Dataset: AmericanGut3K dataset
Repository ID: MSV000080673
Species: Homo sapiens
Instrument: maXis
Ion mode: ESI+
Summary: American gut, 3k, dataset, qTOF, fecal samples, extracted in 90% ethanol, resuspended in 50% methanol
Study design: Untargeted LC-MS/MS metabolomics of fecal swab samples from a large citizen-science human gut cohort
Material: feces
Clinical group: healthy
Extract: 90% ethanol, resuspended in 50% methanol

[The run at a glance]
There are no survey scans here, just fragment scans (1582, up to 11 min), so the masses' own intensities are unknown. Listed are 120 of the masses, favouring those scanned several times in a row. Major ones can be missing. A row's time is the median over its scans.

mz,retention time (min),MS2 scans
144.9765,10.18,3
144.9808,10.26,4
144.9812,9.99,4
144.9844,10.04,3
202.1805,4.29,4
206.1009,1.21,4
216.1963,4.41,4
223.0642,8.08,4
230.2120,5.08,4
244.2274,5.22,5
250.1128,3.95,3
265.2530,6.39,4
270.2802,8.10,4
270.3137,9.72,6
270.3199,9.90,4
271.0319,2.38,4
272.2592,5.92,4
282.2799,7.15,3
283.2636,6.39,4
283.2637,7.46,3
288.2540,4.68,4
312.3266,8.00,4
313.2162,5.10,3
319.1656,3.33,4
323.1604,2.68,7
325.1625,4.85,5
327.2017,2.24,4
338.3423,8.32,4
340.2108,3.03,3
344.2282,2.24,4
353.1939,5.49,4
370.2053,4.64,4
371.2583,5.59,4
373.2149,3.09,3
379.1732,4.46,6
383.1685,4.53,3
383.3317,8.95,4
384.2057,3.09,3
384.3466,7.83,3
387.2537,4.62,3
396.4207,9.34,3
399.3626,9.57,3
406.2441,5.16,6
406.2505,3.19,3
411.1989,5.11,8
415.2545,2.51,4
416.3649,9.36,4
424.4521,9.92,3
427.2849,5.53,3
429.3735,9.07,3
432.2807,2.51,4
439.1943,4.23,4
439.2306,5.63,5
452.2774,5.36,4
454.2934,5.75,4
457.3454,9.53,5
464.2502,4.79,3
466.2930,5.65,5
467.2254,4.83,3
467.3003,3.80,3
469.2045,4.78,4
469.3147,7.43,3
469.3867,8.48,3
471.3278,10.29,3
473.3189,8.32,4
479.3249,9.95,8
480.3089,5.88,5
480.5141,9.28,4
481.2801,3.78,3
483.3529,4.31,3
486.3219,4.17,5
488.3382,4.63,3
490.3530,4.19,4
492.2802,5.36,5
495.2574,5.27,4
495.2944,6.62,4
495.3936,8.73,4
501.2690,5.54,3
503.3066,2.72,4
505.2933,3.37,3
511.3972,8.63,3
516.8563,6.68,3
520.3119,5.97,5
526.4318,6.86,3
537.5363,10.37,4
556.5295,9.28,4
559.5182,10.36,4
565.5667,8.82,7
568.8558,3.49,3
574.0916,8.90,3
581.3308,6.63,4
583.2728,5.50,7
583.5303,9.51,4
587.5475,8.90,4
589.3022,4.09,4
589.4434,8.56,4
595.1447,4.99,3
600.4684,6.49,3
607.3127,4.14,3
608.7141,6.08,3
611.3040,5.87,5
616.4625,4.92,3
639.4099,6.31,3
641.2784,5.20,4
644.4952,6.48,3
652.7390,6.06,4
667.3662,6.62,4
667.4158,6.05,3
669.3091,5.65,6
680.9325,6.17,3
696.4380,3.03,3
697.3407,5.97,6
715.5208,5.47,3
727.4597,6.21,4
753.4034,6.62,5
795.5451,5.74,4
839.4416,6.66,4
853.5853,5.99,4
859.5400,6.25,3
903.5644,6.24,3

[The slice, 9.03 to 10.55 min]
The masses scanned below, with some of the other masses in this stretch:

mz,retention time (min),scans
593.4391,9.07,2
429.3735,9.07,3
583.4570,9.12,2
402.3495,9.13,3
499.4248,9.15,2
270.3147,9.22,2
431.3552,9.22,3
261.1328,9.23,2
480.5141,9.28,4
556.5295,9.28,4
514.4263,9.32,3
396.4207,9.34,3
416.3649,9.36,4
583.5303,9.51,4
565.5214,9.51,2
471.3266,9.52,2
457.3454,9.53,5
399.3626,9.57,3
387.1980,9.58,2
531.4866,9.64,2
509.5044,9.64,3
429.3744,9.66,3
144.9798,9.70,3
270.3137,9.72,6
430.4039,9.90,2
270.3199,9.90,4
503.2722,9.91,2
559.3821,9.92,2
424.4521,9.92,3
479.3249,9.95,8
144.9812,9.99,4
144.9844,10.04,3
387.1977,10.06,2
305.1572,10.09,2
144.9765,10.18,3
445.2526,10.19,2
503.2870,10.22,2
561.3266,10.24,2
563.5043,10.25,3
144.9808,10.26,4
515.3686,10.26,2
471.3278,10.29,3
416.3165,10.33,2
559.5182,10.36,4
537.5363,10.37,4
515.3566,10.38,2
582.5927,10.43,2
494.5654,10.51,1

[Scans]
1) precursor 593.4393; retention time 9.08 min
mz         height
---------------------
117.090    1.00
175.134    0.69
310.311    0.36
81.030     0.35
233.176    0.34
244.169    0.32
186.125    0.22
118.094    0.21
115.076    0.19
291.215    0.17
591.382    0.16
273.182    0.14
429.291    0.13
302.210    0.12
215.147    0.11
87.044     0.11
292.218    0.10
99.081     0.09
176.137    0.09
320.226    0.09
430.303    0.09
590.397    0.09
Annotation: Low-mass fragments fit 115.076 C6H11O2+, 87.044 C4H7O2+. No formula scored well. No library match.

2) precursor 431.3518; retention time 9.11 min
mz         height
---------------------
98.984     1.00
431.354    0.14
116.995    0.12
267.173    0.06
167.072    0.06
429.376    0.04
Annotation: Best ion formula, uncertain: C28H47O3+. A better scan would help confirm this. Some main peaks are unassigned, so the spectrum may be mixed.

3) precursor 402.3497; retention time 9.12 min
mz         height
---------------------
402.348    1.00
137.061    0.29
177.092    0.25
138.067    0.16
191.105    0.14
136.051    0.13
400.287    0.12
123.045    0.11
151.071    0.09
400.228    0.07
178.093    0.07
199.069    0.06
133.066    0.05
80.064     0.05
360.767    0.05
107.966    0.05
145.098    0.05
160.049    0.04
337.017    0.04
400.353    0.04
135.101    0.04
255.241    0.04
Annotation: Low-mass fragments fit 137.061 C8H9O2+, 135.101 C6H15O3+. No formula scored well. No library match.

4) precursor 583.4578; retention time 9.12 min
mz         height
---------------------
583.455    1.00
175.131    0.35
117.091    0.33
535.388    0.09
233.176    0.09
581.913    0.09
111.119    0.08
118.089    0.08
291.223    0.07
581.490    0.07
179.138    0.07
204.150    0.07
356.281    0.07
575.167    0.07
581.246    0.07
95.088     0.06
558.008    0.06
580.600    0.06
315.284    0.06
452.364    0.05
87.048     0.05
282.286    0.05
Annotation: Low-mass fragments fit 117.091 C6H13O2+. No formula scored well. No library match.

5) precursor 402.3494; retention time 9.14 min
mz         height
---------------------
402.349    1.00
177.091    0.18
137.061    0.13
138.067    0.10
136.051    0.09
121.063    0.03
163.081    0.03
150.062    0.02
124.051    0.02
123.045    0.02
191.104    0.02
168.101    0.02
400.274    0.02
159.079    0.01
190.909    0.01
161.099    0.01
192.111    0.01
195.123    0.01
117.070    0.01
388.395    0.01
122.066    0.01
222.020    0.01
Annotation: Low-mass fragments fit 123.045 C7H7O2+, 117.070 C9H9+. No formula scored well. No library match.

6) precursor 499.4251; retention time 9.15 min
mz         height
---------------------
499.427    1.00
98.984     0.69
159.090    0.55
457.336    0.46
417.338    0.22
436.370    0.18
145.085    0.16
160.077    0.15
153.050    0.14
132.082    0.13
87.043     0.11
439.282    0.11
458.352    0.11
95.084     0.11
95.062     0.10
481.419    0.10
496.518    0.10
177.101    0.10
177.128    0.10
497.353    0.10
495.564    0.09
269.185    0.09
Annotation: Ion formula C32H55N2O2+; adduct and structure open. A better scan would help confirm this.

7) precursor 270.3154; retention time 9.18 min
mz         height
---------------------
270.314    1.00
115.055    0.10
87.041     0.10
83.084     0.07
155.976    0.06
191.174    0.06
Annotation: Ion formula C18H40N+; adduct and structure open.

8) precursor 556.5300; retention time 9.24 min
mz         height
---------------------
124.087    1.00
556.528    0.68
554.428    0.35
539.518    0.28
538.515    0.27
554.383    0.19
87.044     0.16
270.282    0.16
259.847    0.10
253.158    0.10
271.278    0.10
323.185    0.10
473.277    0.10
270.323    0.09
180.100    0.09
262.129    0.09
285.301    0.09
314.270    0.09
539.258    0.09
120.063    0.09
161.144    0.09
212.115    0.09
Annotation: Ion formula C34H70NO4+; adduct and structure open. A better scan would help confirm this.

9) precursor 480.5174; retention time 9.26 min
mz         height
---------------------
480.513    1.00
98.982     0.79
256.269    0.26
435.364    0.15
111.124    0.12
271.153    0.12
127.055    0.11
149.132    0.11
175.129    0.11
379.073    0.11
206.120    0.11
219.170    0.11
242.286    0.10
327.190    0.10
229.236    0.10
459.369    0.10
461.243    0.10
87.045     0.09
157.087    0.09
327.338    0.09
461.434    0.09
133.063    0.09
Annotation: Low-mass fragments fit 149.132 C11H17+, 127.055 C10H7+, 87.045 C4H7O2+. No formula scored well. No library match.

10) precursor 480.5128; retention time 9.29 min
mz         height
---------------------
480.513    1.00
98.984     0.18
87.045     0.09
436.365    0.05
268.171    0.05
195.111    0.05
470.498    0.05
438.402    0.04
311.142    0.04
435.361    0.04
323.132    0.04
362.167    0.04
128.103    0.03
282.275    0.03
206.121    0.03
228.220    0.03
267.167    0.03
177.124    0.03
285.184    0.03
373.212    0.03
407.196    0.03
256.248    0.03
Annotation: Best ion formula, uncertain: C32H66NO+. A better scan would help confirm this.

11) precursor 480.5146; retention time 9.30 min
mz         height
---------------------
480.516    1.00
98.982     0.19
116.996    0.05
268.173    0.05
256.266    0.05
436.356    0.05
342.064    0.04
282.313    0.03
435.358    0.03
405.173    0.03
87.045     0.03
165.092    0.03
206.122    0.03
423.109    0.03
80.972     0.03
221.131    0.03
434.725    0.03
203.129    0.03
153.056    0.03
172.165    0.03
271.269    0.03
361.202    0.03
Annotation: Best ion formula, uncertain: C32H66NO+. A better scan would help confirm this.

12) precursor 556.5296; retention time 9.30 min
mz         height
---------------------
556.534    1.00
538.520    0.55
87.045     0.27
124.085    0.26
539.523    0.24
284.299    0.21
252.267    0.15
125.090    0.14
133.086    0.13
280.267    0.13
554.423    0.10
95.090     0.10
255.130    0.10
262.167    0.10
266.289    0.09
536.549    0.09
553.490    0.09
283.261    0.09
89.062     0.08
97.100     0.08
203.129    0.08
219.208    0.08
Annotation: Ion formula C34H70NO4+; adduct and structure open.

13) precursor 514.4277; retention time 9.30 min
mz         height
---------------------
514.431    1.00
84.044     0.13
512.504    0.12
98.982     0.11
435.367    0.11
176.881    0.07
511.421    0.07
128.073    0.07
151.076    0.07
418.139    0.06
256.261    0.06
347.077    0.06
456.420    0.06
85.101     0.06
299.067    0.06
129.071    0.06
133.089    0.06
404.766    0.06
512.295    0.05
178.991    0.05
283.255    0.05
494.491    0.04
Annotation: Low-mass fragments fit 85.101 C6H13+, 84.044 C4H6NO+. Commonly read as 84.044 (glutamate or glutamine fragment), though other structures fit. No formula scored well. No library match.

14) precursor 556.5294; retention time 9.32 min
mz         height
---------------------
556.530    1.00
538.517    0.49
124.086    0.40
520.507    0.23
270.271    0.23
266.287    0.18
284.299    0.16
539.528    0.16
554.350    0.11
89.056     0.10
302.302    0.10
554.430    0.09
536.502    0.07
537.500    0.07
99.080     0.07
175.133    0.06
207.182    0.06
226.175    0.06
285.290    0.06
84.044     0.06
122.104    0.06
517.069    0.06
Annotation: A weak lead: Cer 34:0;O3, C34H69NO4, [M+H]+.

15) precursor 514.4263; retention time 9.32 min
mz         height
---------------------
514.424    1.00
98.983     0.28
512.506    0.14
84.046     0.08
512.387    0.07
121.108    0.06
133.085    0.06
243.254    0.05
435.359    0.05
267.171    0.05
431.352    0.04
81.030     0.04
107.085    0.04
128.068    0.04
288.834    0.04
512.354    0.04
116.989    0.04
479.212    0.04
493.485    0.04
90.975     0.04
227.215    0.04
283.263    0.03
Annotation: Best ion formula, uncertain: C33H56NO3+. A better scan would help confirm this.

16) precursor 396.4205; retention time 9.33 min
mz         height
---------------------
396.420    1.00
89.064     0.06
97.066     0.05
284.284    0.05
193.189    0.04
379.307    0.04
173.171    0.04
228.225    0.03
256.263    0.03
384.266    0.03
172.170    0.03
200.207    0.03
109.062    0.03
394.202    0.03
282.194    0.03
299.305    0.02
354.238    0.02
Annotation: Best ion formula, uncertain: C26H54NO+. A better scan would help confirm this.

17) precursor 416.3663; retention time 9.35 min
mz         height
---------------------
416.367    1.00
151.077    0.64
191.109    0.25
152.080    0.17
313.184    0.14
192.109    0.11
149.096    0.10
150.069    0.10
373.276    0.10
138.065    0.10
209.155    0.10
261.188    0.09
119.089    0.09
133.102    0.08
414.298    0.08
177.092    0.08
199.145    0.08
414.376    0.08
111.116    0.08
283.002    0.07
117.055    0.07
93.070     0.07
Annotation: Low-mass fragments fit 117.055 C5H9O3+, 93.070 C7H9+. No formula scored well. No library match.

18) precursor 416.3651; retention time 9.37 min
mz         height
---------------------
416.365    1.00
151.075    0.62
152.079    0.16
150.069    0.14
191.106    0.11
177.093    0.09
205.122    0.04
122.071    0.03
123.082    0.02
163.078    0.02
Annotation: Formula candidates: C24H51NO2P+, score 0.25. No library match.

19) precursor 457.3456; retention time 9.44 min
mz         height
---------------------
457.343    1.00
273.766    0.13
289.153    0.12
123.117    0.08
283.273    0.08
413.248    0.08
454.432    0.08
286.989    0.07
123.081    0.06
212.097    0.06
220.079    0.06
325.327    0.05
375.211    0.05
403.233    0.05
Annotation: Best ion formula, uncertain: C28H45N2O3+. A better scan would help confirm this.

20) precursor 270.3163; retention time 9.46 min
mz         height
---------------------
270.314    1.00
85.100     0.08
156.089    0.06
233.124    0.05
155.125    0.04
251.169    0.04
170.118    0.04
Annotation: Ion formula C18H40N+; adduct and structure open.

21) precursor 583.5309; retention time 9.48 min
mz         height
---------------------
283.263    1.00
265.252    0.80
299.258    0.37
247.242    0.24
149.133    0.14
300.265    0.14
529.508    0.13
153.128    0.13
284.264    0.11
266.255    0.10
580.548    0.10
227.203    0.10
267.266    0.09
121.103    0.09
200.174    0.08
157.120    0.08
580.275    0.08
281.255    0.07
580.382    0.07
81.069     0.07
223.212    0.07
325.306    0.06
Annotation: Likely formula C36H70O5 ([M+H]+, ion C36H71O5+). Estimated probability 0.79. Class: Fatty Acyls.
Assigned peaks: 299.258 C18H35O3+ | 283.263 C18H35O2+ | 265.252 C18H33O+ | 247.242 C18H31+ | 153.128 C10H17O+ | 149.133 C11H17+ | 81.069 C6H9+
Possible structures for C36H70O5 [M+H]+ (probability): 14% 12-(7-hydroxyoctadecanoyloxy)octadecanoic acid, CCCCCCCCCCCC(O)CCCCCC(=O)OC(CCCCCC)CCCCCCCCCCC(=O)O | 9% 12-(12-hydroxyoctadecanoyloxy)octadecanoic acid, CCCCCCC(O)CCCCCCCCCCC(=O)OC(CCCCCC)CCCCCCCCCCC(=O)O | 77% other

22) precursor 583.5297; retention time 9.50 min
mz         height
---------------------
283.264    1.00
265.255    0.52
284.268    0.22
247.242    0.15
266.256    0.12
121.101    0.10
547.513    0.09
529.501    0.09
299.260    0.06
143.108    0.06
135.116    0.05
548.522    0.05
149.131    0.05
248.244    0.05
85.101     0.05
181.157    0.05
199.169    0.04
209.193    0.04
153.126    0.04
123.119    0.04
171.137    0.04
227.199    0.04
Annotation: Likely formula C36H70O5 ([M+H]+, ion C36H71O5+). A better scan would help confirm this. Estimated probability 0.76.
Assigned peaks: 529.501 C36H65O2+ (3 H2O lost) | 299.260 C18H35O3+ | 283.264 C18H35O2+ | 247.242 C18H31+ | 199.169 C12H23O2+ | 143.108 C8H15O2+ | 135.116 C10H15+ | 121.101 C9H13+ | 85.101 C6H13+
Possible structures for C36H70O5 [M+H]+ (probability): 31% 12-(7-hydroxyoctadecanoyloxy)octadecanoic acid, CCCCCCCCCCCC(O)CCCCCC(=O)OC(CCCCCC)CCCCCCCCCCC(=O)O | 17% 12-(12-hydroxyoctadecanoyloxy)octadecanoic acid, CCCCCCC(O)CCCCCCCCCCC(=O)OC(CCCCCC)CCCCCCCCCCC(=O)O | 4% 4-(12-hydroxyoctadecanoyloxy)octadecanoic acid, CCCCCCCCCCCCCCC(CCC(=O)O)OC(=O)CCCCCCCCCCC(O)CCCCCC | 48% other

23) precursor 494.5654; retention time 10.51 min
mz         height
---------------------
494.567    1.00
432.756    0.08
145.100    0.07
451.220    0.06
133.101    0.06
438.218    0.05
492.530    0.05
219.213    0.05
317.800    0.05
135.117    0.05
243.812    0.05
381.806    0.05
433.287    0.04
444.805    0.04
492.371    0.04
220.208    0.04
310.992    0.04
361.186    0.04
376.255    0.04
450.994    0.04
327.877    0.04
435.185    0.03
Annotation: Best ion formula, uncertain: C34H72N+. A better scan would help confirm this.

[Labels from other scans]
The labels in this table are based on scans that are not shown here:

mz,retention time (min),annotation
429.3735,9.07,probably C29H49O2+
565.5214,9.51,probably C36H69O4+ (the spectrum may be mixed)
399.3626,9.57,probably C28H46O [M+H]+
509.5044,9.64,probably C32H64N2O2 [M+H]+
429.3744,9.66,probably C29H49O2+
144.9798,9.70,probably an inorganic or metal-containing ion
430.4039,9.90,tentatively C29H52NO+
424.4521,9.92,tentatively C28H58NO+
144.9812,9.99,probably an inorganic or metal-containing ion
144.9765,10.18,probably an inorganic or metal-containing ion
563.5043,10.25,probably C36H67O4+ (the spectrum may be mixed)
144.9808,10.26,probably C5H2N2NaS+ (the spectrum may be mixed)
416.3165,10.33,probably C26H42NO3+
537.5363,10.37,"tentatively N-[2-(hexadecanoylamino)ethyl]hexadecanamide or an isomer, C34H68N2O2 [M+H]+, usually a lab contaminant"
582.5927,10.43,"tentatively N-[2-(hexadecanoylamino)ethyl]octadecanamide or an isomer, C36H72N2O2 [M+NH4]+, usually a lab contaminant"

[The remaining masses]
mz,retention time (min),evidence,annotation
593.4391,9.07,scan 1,unassigned
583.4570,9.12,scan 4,unassigned
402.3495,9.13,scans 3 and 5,unassigned
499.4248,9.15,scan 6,probably C32H55N2O2+
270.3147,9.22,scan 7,probably C18H40N+
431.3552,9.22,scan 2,tentatively C28H47O3+ (the spectrum may be mixed)
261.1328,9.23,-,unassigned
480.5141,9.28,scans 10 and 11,tentatively C32H66NO+
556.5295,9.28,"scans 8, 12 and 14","tentatively Cer 34:0;O3, C34H69NO4 [M+H]+"
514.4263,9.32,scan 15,tentatively C33H56NO3+
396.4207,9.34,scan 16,tentatively C26H54NO+
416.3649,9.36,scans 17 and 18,unassigned
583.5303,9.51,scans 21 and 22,probably C36H70O5 [M+H]+
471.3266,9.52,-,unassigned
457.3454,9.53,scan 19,tentatively C28H45N2O3+
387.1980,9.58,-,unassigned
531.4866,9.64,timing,probably [M+Na]+ of the molecule that gives 509.5044 (C32H64N2O2)
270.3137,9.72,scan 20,probably C18H40N+
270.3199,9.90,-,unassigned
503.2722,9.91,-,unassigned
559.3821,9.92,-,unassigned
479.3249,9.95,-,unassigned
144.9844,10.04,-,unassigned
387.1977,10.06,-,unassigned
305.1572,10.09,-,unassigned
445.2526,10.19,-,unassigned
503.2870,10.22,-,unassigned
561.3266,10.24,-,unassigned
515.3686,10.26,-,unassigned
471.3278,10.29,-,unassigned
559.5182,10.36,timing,"probably [M+Na]+ of the molecule that gives 537.5363 (tentatively N-[2-(hexadecanoylamino)ethyl]hexadecanamide or an isomer), usually a lab contaminant"
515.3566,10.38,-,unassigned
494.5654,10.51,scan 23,tentatively C34H72N+

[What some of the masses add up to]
- At 9.64 min, 2 masses probably come from one molecule, C32H64N2O2: 509.5044 [M+H]+ and 531.4866 [M+Na]+.
- At 10.37 min, 2 masses probably come from one molecule, tentatively N-[2-(hexadecanoylamino)ethyl]hexadecanamide or an isomer (C34H68N2O2), usually a lab contaminant: 537.5363 [M+H]+ and 559.5182 [M+Na]+.